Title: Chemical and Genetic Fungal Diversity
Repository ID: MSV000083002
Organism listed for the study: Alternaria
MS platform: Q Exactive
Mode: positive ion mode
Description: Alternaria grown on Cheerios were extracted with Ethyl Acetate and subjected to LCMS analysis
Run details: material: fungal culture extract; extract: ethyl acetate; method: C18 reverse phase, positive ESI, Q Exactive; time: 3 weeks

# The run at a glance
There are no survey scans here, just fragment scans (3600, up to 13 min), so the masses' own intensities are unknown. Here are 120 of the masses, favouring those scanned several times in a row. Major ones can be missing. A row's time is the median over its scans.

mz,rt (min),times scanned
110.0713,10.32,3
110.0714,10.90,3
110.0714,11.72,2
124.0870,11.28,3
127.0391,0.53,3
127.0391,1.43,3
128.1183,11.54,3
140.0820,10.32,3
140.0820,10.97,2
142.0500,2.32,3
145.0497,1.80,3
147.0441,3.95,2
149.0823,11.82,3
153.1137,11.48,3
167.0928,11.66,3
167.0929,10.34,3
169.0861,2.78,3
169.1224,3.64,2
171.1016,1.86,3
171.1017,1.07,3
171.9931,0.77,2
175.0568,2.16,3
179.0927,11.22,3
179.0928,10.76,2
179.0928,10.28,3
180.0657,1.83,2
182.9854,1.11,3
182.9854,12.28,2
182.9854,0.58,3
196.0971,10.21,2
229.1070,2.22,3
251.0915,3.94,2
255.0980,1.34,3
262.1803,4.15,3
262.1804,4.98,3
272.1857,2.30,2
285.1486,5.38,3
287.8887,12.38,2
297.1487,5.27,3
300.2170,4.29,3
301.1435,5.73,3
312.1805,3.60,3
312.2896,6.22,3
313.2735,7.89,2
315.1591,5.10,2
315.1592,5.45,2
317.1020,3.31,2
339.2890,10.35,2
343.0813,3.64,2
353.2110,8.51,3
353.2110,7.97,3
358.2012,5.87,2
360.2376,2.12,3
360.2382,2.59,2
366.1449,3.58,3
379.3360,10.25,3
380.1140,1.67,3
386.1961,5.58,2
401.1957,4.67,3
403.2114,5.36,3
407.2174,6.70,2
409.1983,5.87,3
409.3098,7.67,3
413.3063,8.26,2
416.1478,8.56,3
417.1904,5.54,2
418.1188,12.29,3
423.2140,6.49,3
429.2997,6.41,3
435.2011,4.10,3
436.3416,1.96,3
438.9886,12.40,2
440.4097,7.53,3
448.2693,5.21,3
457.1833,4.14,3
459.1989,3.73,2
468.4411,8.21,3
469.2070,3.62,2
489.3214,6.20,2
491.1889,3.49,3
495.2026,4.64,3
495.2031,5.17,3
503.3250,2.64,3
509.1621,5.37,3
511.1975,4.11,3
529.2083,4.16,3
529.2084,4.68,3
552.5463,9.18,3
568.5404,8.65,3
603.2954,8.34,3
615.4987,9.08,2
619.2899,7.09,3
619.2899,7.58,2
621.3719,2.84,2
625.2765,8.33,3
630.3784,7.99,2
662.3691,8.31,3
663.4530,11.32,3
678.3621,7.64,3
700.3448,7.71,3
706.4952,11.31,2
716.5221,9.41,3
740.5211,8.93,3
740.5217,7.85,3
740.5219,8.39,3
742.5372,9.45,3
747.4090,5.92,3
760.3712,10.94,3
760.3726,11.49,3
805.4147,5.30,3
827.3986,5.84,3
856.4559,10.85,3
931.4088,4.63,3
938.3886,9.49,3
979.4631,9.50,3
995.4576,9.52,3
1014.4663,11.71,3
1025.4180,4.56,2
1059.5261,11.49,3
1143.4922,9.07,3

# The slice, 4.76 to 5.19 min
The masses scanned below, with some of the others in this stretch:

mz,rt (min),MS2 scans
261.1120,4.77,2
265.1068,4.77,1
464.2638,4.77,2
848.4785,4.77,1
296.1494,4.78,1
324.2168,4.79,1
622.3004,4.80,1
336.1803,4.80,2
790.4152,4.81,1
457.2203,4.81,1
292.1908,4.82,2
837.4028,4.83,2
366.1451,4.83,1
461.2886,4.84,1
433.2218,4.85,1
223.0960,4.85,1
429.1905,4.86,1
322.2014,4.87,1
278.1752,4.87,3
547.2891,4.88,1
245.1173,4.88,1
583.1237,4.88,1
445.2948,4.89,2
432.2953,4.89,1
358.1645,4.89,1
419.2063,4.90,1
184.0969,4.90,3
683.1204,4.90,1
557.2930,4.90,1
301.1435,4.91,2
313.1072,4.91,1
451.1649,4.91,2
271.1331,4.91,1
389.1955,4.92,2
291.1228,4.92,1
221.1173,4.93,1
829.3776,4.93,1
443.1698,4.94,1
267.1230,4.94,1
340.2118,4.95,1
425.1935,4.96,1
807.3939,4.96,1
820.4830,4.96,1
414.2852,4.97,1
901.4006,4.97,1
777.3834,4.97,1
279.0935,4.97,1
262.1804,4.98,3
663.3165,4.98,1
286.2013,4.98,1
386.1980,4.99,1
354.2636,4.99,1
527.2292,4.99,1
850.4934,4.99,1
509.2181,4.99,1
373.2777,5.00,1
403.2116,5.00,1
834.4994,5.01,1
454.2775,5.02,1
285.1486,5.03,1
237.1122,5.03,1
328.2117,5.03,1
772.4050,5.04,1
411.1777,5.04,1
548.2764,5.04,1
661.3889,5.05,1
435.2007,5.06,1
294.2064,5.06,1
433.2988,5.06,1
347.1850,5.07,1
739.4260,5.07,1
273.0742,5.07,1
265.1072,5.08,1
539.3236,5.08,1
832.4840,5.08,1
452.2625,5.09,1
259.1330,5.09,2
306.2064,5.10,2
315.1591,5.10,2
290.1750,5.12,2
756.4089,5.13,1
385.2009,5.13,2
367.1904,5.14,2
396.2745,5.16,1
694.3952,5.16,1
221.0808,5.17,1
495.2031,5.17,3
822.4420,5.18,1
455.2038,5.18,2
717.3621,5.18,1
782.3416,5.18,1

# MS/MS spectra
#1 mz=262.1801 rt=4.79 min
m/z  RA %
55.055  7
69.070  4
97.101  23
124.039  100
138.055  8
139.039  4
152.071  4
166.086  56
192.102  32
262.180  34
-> Ion formula C16H24NO2+; adduct and structure open. Confidence 1.00.
Peak formulas, by exact mass: m/z 55.055 C4H7+ | m/z 69.070 C5H9+ | m/z 97.101 C7H13+ | m/z 124.039 C6H6NO2+ | m/z 138.055 C7H8NO2+ | m/z 152.071 C8H10NO2+ | m/z 166.086 C9H12NO2+ | m/z 192.102 C11H14NO2+ | m/z 262.180 C16H24NO2+ precursor

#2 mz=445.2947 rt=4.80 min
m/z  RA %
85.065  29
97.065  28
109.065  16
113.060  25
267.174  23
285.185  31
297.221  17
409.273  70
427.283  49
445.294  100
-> Ion formula C27H41O5+; adduct and structure open. Confidence 1.00.
Peak formulas, by exact mass: m/z 85.065 C5H9O+ | m/z 97.065 C6H9O+ | m/z 109.065 C7H9O+ | m/z 113.060 C6H9O2+ | m/z 267.174 C19H23O+ | m/z 285.185 C19H25O2+ | m/z 297.221 C21H29O+ | m/z 409.273 C27H37O3+ | m/z 427.283 C27H39O4+ | m/z 445.294 C27H41O5+ precursor

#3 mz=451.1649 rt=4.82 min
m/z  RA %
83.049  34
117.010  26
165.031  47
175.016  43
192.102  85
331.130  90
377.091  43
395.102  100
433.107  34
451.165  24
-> Best formula C18H20F2N8O4 as [M+H]+; not identified further.
Peak formulas, by exact mass: m/z 83.049 C5H7O+ | m/z 117.010 C3H2FN2O2+ | m/z 192.102 C11H14NO2+ | m/z 331.130 C15H16FN6O2+ | m/z 377.091 C14H11F2N8O3+ | m/z 395.102 C14H13F2N8O4+ | m/z 451.165 C18H21F2N8O4+ precursor

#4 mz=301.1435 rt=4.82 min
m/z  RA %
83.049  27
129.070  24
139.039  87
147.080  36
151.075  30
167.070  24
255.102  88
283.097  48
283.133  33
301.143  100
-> Ion formula C18H21O4+; adduct and structure open. Confidence 0.99.
Peak formulas, by exact mass: m/z 83.049 C5H7O+ | m/z 129.070 C10H9+ | m/z 139.039 C7H7O3+ | m/z 147.080 C10H11O+ | m/z 151.075 C9H11O2+ | m/z 167.070 C9H11O3+ | m/z 255.102 C16H15O3+ | m/z 283.133 C18H19O3+ | m/z 301.143 C18H21O4+ precursor

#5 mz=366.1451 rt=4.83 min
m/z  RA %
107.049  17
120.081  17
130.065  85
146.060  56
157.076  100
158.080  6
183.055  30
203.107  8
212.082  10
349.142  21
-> Ion C20H20N3O4+, likely [M+H]+ of C20H19N3O4; structure open. Confidence 0.82.
Candidates for C20H19N3O4 [M+H]+, with the chance of each: Raistrickindole A, O=C1C(Cc2ccccc2)N=C(O)C2CC3(O)c4ccccc4NC3ON12 (0.11) | O=C(O)c1cn(Cc2ccc(-n3ccnc3)cc2)c2c(c1=O)C(O)CCC2 (0.07) | none of these (0.82)
Peak formulas, by exact mass: m/z 107.049 C7H7O+ | m/z 120.081 C8H10N+ | m/z 130.065 C9H8N+ | m/z 146.060 C9H8NO+ | m/z 157.076 C10H9N2+ | m/z 183.055 C11H7N2O+ | m/z 203.107 C13H15O2+ | m/z 212.082 C12H10N3O+ | m/z 349.142 C20H19N3O3+•

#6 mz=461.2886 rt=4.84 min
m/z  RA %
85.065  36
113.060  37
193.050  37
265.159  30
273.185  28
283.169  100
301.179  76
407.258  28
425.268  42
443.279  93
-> Ion formula C27H41O6+; adduct and structure open. Confidence 1.00.
Peak formulas, by exact mass: m/z 85.065 C5H9O+ | m/z 113.060 C6H9O2+ | m/z 193.050 C10H9O4+ | m/z 273.185 C18H25O2+ | m/z 283.169 C19H23O2+ | m/z 301.179 C19H25O3+ | m/z 407.258 C27H35O3+ | m/z 425.268 C27H37O4+ | m/z 443.279 C27H39O5+

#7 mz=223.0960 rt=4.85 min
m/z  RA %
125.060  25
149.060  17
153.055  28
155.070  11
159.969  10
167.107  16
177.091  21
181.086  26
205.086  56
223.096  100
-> Ion formula C12H15O4+; adduct and structure open. Confidence 1.00.
Peak formulas, by exact mass: m/z 125.060 C7H9O2+ | m/z 149.060 C9H9O2+ | m/z 153.055 C8H9O3+ | m/z 155.070 C8H11O3+ | m/z 167.107 C10H15O2+ | m/z 177.091 C11H13O2+ | m/z 181.086 C10H13O3+ | m/z 205.086 C12H13O3+ | m/z 223.096 C12H15O4+ precursor

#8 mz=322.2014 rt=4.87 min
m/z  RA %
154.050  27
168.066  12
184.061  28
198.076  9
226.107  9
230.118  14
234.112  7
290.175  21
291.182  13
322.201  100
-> Ion C18H28NO4+, likely [M+H]+ of C18H27NO4; structure open. Confidence 0.96.
Peak formulas, by exact mass: m/z 154.050 C7H8NO3+ | m/z 168.066 C8H10NO3+ | m/z 184.061 C8H10NO4+ | m/z 198.076 C9H12NO4+ | m/z 226.107 C11H16NO4+ | m/z 234.112 C13H16NO3+ | m/z 290.175 C17H24NO3+ | m/z 291.182 C17H25NO3+• | m/z 322.201 C18H28NO4+ precursor

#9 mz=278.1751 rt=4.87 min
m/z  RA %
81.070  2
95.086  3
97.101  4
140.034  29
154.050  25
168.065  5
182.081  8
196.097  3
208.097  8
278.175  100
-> Ion C16H24NO3+, likely [M+H]+ of C16H23NO3; structure open. Confidence 0.89.
Candidates for C16H23NO3 [M+H]+, with the chance of each: Cordypyridone B, C=CC1(C)CC(C)CC(C)C1c1c(O)ccn(O)c1=O (0.33) | CC1CC(C)C2c3c(ccn(O)c3=O)OC(C)C2(C)C1 (0.16) | C=CCC1CC(C)CC(C)C1c1c(O)ccn(O)c1=O (0.12) | Hypocrellutin A, CC1CC(C)C2c3c(ccn(O)c3=O)OC(C)(C1)C2C (0.10) | none of these (0.29)
Peak formulas, by exact mass: m/z 81.070 C6H9+ | m/z 95.086 C7H11+ | m/z 97.101 C7H13+ | m/z 140.034 C6H6NO3+ | m/z 154.050 C7H8NO3+ | m/z 168.065 C8H10NO3+ | m/z 182.081 C9H12NO3+ | m/z 196.097 C10H14NO3+ | m/z 208.097 C11H14NO3+ | m/z 278.175 C16H24NO3+ precursor

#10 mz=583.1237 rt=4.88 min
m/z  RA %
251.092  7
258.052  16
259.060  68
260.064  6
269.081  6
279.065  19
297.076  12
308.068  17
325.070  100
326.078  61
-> Ion formula probably C32H23O11+. This ion alone may not settle the call. Confidence 0.64.
Peak formulas, by exact mass: m/z 258.052 C14H10O5+• | m/z 259.060 C14H11O5+ | m/z 269.081 C16H13O4+ | m/z 279.065 C17H11O4+ | m/z 297.076 C17H13O5+ | m/z 308.068 C18H12O5+• | m/z 325.070 C18H13O6+ | m/z 326.078 C18H14O6+•

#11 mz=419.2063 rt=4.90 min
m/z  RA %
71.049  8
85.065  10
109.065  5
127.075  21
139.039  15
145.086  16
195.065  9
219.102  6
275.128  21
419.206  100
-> Tentatively 10Z-isocitreoviridinol, COc1cc(=O)oc(C=CC=CC=CC2(C)OC3(C)C(C)OC(C)(C2O)C3O)c1C or a related isomer (C23H30O7, [M+H]+). Confidence 0.50.
Candidates for C23H30O7 [M+H]+, with the chance of each: 10Z-isocitreoviridinol, COc1cc(=O)oc(C=CC=CC=CC2(C)OC3(C)C(C)OC(C)(C2O)C3O)c1C (0.24) | COc1cc(=O)oc(C=CC=CC=CC(C)(O)C2OC3(C)C(C)OC2(C)C3O)c1C (0.04) | none of these (0.72)
Peak formulas, by exact mass: m/z 71.049 C4H7O+ | m/z 85.065 C5H9O+ | m/z 109.065 C7H9O+ | m/z 127.075 C7H11O2+ | m/z 139.039 C7H7O3+ | m/z 145.086 C7H13O3+ | m/z 195.065 C10H11O4+ | m/z 219.102 C13H15O3+ | m/z 275.128 C16H19O4+ | m/z 419.206 C23H31O7+ precursor

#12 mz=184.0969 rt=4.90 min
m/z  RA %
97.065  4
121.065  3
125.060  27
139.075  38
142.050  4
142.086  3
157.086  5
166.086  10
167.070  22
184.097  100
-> Ion C9H14NO3+, likely [M+H]+ of C9H13NO3; structure open. Confidence 0.92.
Candidates for C9H13NO3 [M+H]+, with the chance of each: 3-Aipta, CC(=O)C1=C(O)C(C(C)C)NC1=O (0.15) | none of these (0.85)
Peak formulas, by exact mass: m/z 97.065 C6H9O+ | m/z 121.065 C8H9O+ | m/z 125.060 C7H9O2+ | m/z 139.075 C8H11O2+ | m/z 142.050 C6H8NO3+ | m/z 142.086 C7H12NO2+ | m/z 157.086 C8H13O3+ | m/z 166.086 C9H12NO2+ | m/z 167.070 C9H11O3+ | m/z 184.097 C9H14NO3+ precursor

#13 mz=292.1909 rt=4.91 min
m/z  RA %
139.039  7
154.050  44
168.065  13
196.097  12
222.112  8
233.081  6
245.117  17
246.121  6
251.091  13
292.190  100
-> Ion C17H26NO3+, likely [M+H]+ of C17H25NO3; structure open. Confidence 0.90.
Candidates, with the chance of each: COn1ccc(O)c(C2C(C)CC(C)CC(C)(O)C2C)c1=O as [M+H-H2O]+ (0.11) | Fusaricide, CCC1Oc2ccn(O)c(=O)c2C2C(C)CC(C)CC12C as [M+H]+ (0.08) | C=CC1(C)CC(C)CC(C)C1c1c(O)ccn(OC)c1=O as [M+H]+ (in silico) (0.05) | none of these (0.76)
Peak formulas, by exact mass: m/z 139.039 C7H7O3+ | m/z 154.050 C7H8NO3+ | m/z 168.065 C8H10NO3+ | m/z 196.097 C10H14NO3+ | m/z 222.112 C12H16NO3+ | m/z 292.190 C17H26NO3+ precursor

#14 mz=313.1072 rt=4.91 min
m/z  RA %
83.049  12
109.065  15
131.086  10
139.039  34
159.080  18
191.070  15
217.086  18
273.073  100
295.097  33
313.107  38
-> Ion formula C18H17O5+; adduct and structure open. Confidence 0.93.
Peak formulas, by exact mass: m/z 83.049 C5H7O+ | m/z 109.065 C7H9O+ | m/z 131.086 C10H11+ | m/z 139.039 C7H7O3+ | m/z 159.080 C11H11O+ | m/z 191.070 C11H11O3+ | m/z 217.086 C13H13O3+ | m/z 295.097 C18H15O4+ | m/z 313.107 C18H17O5+ precursor

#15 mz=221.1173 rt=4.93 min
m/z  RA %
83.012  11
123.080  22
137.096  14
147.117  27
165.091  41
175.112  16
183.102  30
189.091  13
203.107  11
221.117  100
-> Ion formula C13H17O3+; adduct and structure open. Confidence 1.00.
Peak formulas, by exact mass: m/z 83.012 C4H3O2+ | m/z 123.080 C8H11O+ | m/z 137.096 C9H13O+ | m/z 147.117 C11H15+ | m/z 165.091 C10H13O2+ | m/z 175.112 C12H15O+ | m/z 183.102 C10H15O3+ | m/z 189.091 C12H13O2+ | m/z 203.107 C13H15O2+ | m/z 221.117 C13H17O3+ precursor

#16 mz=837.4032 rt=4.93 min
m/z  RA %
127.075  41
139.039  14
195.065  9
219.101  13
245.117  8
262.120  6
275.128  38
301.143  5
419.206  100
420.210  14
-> Comes out with scan 11, and the two masses fit one molecule, C23H30O7, as [M+H]+ there and [2M+H]+ here. Going by this scan only: Possibly a dimer of the ion at 419.206. Small ions: 139.039 C7H7O3+, 127.075 C7H11O2+. No confident formula. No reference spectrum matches.

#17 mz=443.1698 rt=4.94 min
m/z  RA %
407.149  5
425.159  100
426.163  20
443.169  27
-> Ion C24H27O8+, likely [M+H]+ of C24H26O8; structure open. Confidence 0.77.
Peak formulas, by exact mass: m/z 407.149 C24H23O6+ | m/z 425.159 C24H25O7+ | m/z 443.169 C24H27O8+ precursor

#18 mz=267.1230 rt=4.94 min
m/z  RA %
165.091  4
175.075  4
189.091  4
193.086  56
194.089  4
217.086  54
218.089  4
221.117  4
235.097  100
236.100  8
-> Ion formula C14H19O5+; adduct and structure open. Confidence 1.00.
Peak formulas, by exact mass: m/z 189.091 C12H13O2+ | m/z 193.086 C11H13O3+ | m/z 217.086 C13H13O3+ | m/z 221.117 C13H17O3+ | m/z 235.097 C13H15O4+

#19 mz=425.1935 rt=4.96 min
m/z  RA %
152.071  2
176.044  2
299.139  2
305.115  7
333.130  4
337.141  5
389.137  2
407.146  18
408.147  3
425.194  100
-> Ion formula probably C23H30NaO6+.

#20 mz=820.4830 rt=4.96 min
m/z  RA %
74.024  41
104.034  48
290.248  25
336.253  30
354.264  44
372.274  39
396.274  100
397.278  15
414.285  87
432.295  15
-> Small ions: 104.034 C3H6NO3+, 74.024 C2H4NO2+. No confident formula. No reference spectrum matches.

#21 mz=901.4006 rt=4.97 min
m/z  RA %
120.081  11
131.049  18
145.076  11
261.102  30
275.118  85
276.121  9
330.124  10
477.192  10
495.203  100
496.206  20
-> Small ions: 145.076 C9H9N2+, 120.081 C8H10N+. No confident formula. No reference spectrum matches.

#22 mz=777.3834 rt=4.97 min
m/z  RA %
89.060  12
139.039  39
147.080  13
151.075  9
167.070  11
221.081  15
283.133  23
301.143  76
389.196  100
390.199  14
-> Ion formula probably C44H57O12+. This ion alone may not settle the call. Confidence 0.69.
Peak formulas, by exact mass: m/z 139.039 C7H7O3+ | m/z 147.080 C10H11O+ | m/z 151.075 C9H11O2+ | m/z 167.070 C9H11O3+ | m/z 221.081 C12H13O4+ | m/z 283.133 C18H19O3+ | m/z 301.143 C18H21O4+ | m/z 389.196 C22H29O6+

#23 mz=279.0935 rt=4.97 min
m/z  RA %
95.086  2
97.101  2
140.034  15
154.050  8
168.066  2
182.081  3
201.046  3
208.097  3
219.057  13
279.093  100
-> Ion formula probably C18H16OP+. A better scan would help confirm this.

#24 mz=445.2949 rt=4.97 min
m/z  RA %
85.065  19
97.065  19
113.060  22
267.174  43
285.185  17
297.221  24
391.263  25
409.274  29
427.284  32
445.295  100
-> Ion formula C27H41O5+; adduct and structure open. Confidence 1.00.
Peak formulas, by exact mass: m/z 85.065 C5H9O+ | m/z 97.065 C6H9O+ | m/z 113.060 C6H9O2+ | m/z 267.174 C19H23O+ | m/z 285.185 C19H25O2+ | m/z 297.221 C21H29O+ | m/z 391.263 C27H35O2+ | m/z 409.274 C27H37O3+ | m/z 427.284 C27H39O4+ | m/z 445.295 C27H41O5+ precursor

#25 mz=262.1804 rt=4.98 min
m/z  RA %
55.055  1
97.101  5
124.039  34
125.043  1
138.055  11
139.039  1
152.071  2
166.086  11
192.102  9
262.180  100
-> Ion C16H24NO2+, likely [M+H]+ of C16H23NO2; structure open. Confidence 0.93.
Candidates for C16H23NO2 [M+H]+, with the chance of each: C=CC1(C)CC(C)CC(C)C1c1c(O)cc[nH]c1=O (0.17) | deoxy-PF1140, CC1CC(C)C2c3c(ccnc3O)OC(C)C2(C)C1 (0.17) | Hypocrellutin B, CC1CC(C)C2c3c(cc[nH]c3=O)OC(C)(C1)C2C (0.05) | CC=C(C)CC(C)CC(C)=Cc1c(O)cc[nH]c1=O (0.05) | none of these (0.56)
Peak formulas, by exact mass: m/z 97.101 C7H13+ | m/z 124.039 C6H6NO2+ | m/z 138.055 C7H8NO2+ | m/z 152.071 C8H10NO2+ | m/z 166.086 C9H12NO2+ | m/z 192.102 C11H14NO2+ | m/z 262.180 C16H24NO2+ precursor

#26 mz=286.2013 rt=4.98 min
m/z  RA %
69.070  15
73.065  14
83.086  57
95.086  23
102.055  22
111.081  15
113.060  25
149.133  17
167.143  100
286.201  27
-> Ion formula C15H28NO4+; adduct and structure open. Confidence 0.99.
Peak formulas, by exact mass: m/z 69.070 C5H9+ | m/z 73.065 C4H9O+ | m/z 83.086 C6H11+ | m/z 95.086 C7H11+ | m/z 102.055 C4H8NO2+ | m/z 111.081 C7H11O+ | m/z 113.060 C6H9O2+ | m/z 149.133 C11H17+ | m/z 167.143 C11H19O+ | m/z 286.201 C15H28NO4+ precursor

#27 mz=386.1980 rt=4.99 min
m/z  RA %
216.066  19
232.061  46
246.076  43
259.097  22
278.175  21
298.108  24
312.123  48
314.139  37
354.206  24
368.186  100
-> Ion C22H28NO5+, likely [M+H]+ of C22H27NO5; structure open. Confidence 0.93.
Candidates for C22H27NO5 [M+H]+, with the chance of each: CC=C(C)CC(C)CC(C)C(=O)c1c(O)c(-c2ccc(O)cc2)cn(O)c1=O (in silico) (0.10) | none of these (0.90)
Peak formulas, by exact mass: m/z 216.066 C12H10NO3+ | m/z 232.061 C12H10NO4+ | m/z 246.076 C13H12NO4+ | m/z 259.097 C15H15O4+ | m/z 278.175 C16H24NO3+ | m/z 298.108 C17H16NO4+ | m/z 312.123 C18H18NO4+ | m/z 314.139 C18H20NO4+ | m/z 368.186 C22H26NO4+

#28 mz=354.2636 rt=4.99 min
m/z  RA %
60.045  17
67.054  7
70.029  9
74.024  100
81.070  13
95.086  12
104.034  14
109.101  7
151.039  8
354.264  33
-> Ion formula C20H36NO4+; adduct and structure open. Confidence 1.00.
Peak formulas, by exact mass: m/z 60.045 C2H6NO+ | m/z 67.054 C5H7+ | m/z 70.029 C3H4NO+ | m/z 74.024 C2H4NO2+ | m/z 81.070 C6H9+ | m/z 95.086 C7H11+ | m/z 104.034 C3H6NO3+ | m/z 109.101 C8H13+ | m/z 151.039 C8H7O3+ | m/z 354.264 C20H36NO4+ precursor

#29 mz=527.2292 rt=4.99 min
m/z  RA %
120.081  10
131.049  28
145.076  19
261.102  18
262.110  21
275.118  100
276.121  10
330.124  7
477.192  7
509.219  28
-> Precursor loses H2O to 509.219. Small ions: 145.076 C9H9N2+, 120.081 C8H10N+. Candidate ion formulas, none certain: C30H31N4O5+, score 0.44. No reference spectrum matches.

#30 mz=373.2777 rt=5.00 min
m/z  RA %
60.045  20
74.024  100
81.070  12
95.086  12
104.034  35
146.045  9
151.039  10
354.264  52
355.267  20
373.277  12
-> Small ions: 146.045 C5H8NO4+, 104.034 C3H6NO3+, 95.086 C7H11+, 81.070 C6H9+, 74.024 C2H4NO2+, 60.045 C2H6NO+. No confident formula. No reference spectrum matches.

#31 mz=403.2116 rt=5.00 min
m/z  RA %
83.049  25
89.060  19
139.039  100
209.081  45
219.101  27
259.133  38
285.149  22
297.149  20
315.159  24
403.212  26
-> [M+H]+ of C23H30O6. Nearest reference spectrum Citreoviridin, CC(C=CC=CC=Cc1oc(=O)cc(OC)c1C)=CC1(C)OC(C)C(C)(O)C1O; the fit is partial, so an isomer is as likely. Could also be Citreoviridin 1b (COc1cc(C=CC=CC=CC(C)=CC2(C)OC(C)C(C)(O)C2O)oc(=O)c1C).
Peak formulas, by exact mass: m/z 83.049 C5H7O+ | m/z 139.039 C7H7O3+ | m/z 259.133 C16H19O3+ | m/z 285.149 C18H21O3+ | m/z 297.149 C19H21O3+ | m/z 315.159 C19H23O4+ | m/z 403.212 C23H31O6+ precursor

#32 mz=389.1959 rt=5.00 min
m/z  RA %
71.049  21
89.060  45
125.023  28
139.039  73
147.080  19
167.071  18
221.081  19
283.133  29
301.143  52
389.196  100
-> [M+H]+, C22H28O6, COc1cc(=O)oc(C=CC=CC=CC=CC2(C)OC(C)C(C)(O)C2O)c1C, 7-desmethylcitreoviridin [level 2].
Peak formulas, by exact mass: m/z 71.049 C4H7O+ | m/z 125.023 C6H5O3+ | m/z 139.039 C7H7O3+ | m/z 147.080 C10H11O+ | m/z 167.071 C9H11O3+ | m/z 221.081 C12H13O4+ | m/z 283.133 C18H19O3+ | m/z 301.143 C18H21O4+ | m/z 389.196 C22H29O6+ precursor

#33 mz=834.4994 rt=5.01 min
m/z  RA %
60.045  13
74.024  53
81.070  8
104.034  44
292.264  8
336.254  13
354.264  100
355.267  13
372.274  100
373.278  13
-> Small ions: 104.034 C3H6NO3+, 81.070 C6H9+, 74.024 C2H4NO2+, 60.045 C2H6NO+. No confident formula. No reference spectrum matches.

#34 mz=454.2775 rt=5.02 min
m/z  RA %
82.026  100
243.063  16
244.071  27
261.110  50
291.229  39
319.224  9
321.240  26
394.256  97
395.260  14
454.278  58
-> Tentatively Sphingofungin C, CCCCCCC(O)CCCCCCC=CC(OC(C)=O)C(O)C(O)C(N)C(=O)O or a related isomer (C22H41NO7, [M+Na]+). Confidence 0.51.
Candidates for C22H41NO7 [M+Na]+, with the chance of each: Sphingofungin C, CCCCCCC(O)CCCCCCC=CC(OC(C)=O)C(O)C(O)C(N)C(=O)O (0.39) | 4-acetyloxy-2-amino-3,5,14-trihydroxyicos-6-enoic acid, CCCCCCC(O)CCCCCCC=CC(O)C(OC(C)=O)C(O)C(N)C(=O)O (0.06) | none of these (0.55)
Peak formulas, by exact mass: m/z 82.026 C2H5NNaO+ | m/z 291.229 C17H32NaO2+ | m/z 319.224 C18H32NaO3+ | m/z 321.240 C18H34NaO3+ | m/z 394.256 C20H37NNaO5+ | m/z 454.278 C22H41NNaO7+ precursor

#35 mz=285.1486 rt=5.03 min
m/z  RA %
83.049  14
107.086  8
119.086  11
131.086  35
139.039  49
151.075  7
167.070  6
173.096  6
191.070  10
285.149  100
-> Ion formula C18H21O3+; adduct and structure open. Confidence 1.00.
Peak formulas, by exact mass: m/z 83.049 C5H7O+ | m/z 107.086 C8H11+ | m/z 119.086 C9H11+ | m/z 131.086 C10H11+ | m/z 139.039 C7H7O3+ | m/z 151.075 C9H11O2+ | m/z 167.070 C9H11O3+ | m/z 173.096 C12H13O+ | m/z 191.070 C11H11O3+ | m/z 285.149 C18H21O3+ precursor

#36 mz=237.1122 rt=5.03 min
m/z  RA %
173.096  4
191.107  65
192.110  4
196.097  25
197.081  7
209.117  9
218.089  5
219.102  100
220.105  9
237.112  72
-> Ion C13H17O4+, likely [M+H]+ of C13H16O4; structure open. Confidence 0.88.
Peak formulas, by exact mass: m/z 191.107 C12H15O2+ | m/z 197.081 C10H13O4+ | m/z 209.117 C12H17O3+ | m/z 219.102 C13H15O3+ | m/z 237.112 C13H17O4+ precursor

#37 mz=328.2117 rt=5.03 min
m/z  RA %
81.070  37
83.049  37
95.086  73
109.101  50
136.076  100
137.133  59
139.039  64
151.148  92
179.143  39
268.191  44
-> Ion formula probably C17H30NO5+. Confidence 0.82.
Peak formulas, by exact mass: m/z 81.070 C6H9+ | m/z 83.049 C5H7O+ | m/z 95.086 C7H11+ | m/z 109.101 C8H13+ | m/z 136.076 C8H10NO+ | m/z 137.133 C10H17+ | m/z 139.039 C7H7O3+ | m/z 151.148 C11H19+ | m/z 179.143 C12H19O+ | m/z 268.191 C15H26NO3+

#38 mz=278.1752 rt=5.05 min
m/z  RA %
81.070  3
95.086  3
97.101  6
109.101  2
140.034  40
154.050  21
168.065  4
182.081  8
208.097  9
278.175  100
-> Ion C16H24NO3+, likely [M+H]+ of C16H23NO3; structure open. Confidence 0.89.
Candidates for C16H23NO3 [M+H]+, with the chance of each: Cordypyridone B, C=CC1(C)CC(C)CC(C)C1c1c(O)ccn(O)c1=O (0.33) | CC1CC(C)C2c3c(ccn(O)c3=O)OC(C)C2(C)C1 (0.16) | C=CCC1CC(C)CC(C)C1c1c(O)ccn(O)c1=O (0.12) | Hypocrellutin A, CC1CC(C)C2c3c(ccn(O)c3=O)OC(C)(C1)C2C (0.10) | none of these (0.29)
Peak formulas, by exact mass: m/z 81.070 C6H9+ | m/z 95.086 C7H11+ | m/z 97.101 C7H13+ | m/z 109.101 C8H13+ | m/z 140.034 C6H6NO3+ | m/z 154.050 C7H8NO3+ | m/z 168.065 C8H10NO3+ | m/z 182.081 C9H12NO3+ | m/z 208.097 C11H14NO3+ | m/z 278.175 C16H24NO3+ precursor

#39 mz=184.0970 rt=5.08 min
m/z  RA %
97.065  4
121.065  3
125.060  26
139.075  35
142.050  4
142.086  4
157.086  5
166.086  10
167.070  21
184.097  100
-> Ion C9H14NO3+, likely [M+H]+ of C9H13NO3; structure open. Confidence 0.92.
Candidates for C9H13NO3 [M+H]+, with the chance of each: 3-Aipta, CC(=O)C1=C(O)C(C(C)C)NC1=O (0.15) | none of these (0.85)
Peak formulas, by exact mass: m/z 97.065 C6H9O+ | m/z 121.065 C8H9O+ | m/z 125.060 C7H9O2+ | m/z 139.075 C8H11O2+ | m/z 142.050 C6H8NO3+ | m/z 142.086 C7H12NO2+ | m/z 157.086 C8H13O3+ | m/z 166.086 C9H12NO2+ | m/z 167.070 C9H11O3+ | m/z 184.097 C9H14NO3+ precursor

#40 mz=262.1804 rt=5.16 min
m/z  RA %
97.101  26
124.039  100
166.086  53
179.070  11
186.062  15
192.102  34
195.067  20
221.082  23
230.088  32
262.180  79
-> Ion C16H24NO2+, likely [M+H]+ of C16H23NO2; structure open. Confidence 0.87.
Peak formulas, by exact mass: m/z 97.101 C7H13+ | m/z 124.039 C6H6NO2+ | m/z 166.086 C9H12NO2+ | m/z 192.102 C11H14NO2+ | m/z 262.180 C16H24NO2+ precursor

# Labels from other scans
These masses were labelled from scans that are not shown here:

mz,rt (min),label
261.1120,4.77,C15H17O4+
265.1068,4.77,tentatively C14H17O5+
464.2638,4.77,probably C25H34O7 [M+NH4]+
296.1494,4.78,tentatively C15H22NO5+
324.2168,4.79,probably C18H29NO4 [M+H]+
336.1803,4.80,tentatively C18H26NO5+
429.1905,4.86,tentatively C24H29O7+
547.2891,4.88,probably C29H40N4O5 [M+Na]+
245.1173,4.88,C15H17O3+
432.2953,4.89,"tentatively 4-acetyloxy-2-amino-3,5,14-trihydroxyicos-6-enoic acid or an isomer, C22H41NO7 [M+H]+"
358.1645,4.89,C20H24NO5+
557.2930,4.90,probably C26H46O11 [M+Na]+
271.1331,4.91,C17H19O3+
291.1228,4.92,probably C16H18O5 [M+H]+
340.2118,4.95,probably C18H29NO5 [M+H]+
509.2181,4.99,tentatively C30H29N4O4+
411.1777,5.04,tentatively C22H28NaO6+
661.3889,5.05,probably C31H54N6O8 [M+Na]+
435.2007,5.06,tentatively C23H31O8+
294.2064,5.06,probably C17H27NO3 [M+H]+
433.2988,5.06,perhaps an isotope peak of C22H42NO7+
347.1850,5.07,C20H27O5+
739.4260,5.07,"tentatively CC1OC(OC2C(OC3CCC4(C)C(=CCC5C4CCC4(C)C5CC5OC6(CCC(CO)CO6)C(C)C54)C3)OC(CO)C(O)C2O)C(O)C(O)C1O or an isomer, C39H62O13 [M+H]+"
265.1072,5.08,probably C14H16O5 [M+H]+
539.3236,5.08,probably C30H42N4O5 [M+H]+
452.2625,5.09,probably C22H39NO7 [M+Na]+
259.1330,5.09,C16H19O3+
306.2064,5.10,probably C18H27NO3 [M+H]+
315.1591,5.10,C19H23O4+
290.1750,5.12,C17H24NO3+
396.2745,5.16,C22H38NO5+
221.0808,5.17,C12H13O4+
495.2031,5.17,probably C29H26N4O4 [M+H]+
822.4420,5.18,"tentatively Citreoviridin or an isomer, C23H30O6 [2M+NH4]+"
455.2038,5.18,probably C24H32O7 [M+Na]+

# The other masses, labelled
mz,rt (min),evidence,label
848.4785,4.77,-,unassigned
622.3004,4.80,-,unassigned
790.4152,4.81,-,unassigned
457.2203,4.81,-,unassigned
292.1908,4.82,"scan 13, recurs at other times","probably C17H25NO3 [M+H]+ (perhaps background, or a peak's tail)"
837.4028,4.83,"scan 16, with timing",probably [2M+H]+ of the molecule that gives 419.2063 (tentatively 10Z-isocitreoviridinol or an isomer)
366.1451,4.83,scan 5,probably C20H19N3O4 [M+H]+
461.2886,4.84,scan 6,C27H41O6+
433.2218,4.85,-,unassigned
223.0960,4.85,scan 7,C12H15O4+
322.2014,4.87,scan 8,probably C18H27NO4 [M+H]+
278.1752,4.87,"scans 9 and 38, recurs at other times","probably C16H23NO3 [M+H]+ (perhaps background, or a peak's tail)"
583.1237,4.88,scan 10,tentatively C32H23O11+
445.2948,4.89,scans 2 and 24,C27H41O5+
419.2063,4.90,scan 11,"tentatively 10Z-isocitreoviridinol or an isomer, C23H30O7 [M+H]+"
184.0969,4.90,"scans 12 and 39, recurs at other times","probably C9H13NO3 [M+H]+ (perhaps background, or a peak's tail)"
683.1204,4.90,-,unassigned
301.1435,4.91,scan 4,C18H21O4+
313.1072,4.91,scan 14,C18H17O5+
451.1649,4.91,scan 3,probably C18H20F2N8O4 [M+H]+
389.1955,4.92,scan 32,"putatively 7-desmethylcitreoviridin, C22H28O6 [M+H]+"
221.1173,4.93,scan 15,C13H17O3+
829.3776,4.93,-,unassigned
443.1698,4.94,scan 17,probably C24H26O8 [M+H]+
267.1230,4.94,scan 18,C14H19O5+
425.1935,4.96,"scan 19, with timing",probably [M+Na]+ of the molecule that gives 403.2116 (tentatively Citreoviridin or an isomer)
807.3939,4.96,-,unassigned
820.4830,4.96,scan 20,unassigned
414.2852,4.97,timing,probably [M+H-H2O]+ of the molecule that gives 432.2953 (C22H41NO7)
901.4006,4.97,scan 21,unassigned
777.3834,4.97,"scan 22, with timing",probably [2M+H]+ of the molecule that gives 389.1955 (putatively 7-desmethylcitreoviridin)
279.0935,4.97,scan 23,tentatively C18H16OP+
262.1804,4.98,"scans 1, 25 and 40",probably C16H23NO2 [M+H]+
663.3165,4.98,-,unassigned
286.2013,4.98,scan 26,C15H28NO4+
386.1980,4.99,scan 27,probably C22H27NO5 [M+H]+
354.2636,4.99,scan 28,C20H36NO4+
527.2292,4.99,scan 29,unassigned
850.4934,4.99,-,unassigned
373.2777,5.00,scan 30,unassigned
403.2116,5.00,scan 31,"tentatively Citreoviridin or an isomer, C23H30O6 [M+H]+"
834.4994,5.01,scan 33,unassigned
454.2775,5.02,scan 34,"tentatively Sphingofungin C or an isomer, C22H41NO7 [M+Na]+"
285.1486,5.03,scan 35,C18H21O3+
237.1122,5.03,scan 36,probably C13H16O4 [M+H]+
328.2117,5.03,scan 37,tentatively C17H30NO5+
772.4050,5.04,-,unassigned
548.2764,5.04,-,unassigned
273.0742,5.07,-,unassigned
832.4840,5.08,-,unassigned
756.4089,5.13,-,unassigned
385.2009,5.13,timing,probably [M+H-H2O]+ of the molecule that gives 822.4420 (tentatively Citreoviridin or an isomer)
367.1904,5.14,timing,probably [M+H-2H2O]+ of the molecule that gives 822.4420 (tentatively Citreoviridin or an isomer)
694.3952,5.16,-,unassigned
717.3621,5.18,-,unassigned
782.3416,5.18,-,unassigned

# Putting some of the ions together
- At 4.89 min, 2 masses probably come from one molecule, tentatively 4-acetyloxy-2-amino-3,5,14-trihydroxyicos-6-enoic acid or an isomer (C22H41NO7): 432.2953 [M+H]+ and 414.2852 [M+H-H2O]+.
- At 4.90 min, 2 masses probably come from one molecule, tentatively 10Z-isocitreoviridinol or an isomer (C23H30O7): 419.2063 [M+H]+ and 837.4028 [2M+H]+.
- At 4.92 min, 2 masses probably come from one molecule, putatively 7-desmethylcitreoviridin (C22H28O6): 389.1955 [M+H]+ and 777.3834 [2M+H]+.
- At 5.00 min, 2 masses probably come from one molecule, tentatively Citreoviridin or an isomer (C23H30O6): 403.2116 [M+H]+ and 425.1935 [M+Na]+.
- At 5.18 min, 3 masses probably come from one molecule, tentatively Citreoviridin or an isomer (C23H30O6): 822.4420 [2M+NH4]+, 385.2009 [M+H-H2O]+ and 367.1904 [M+H-2H2O]+.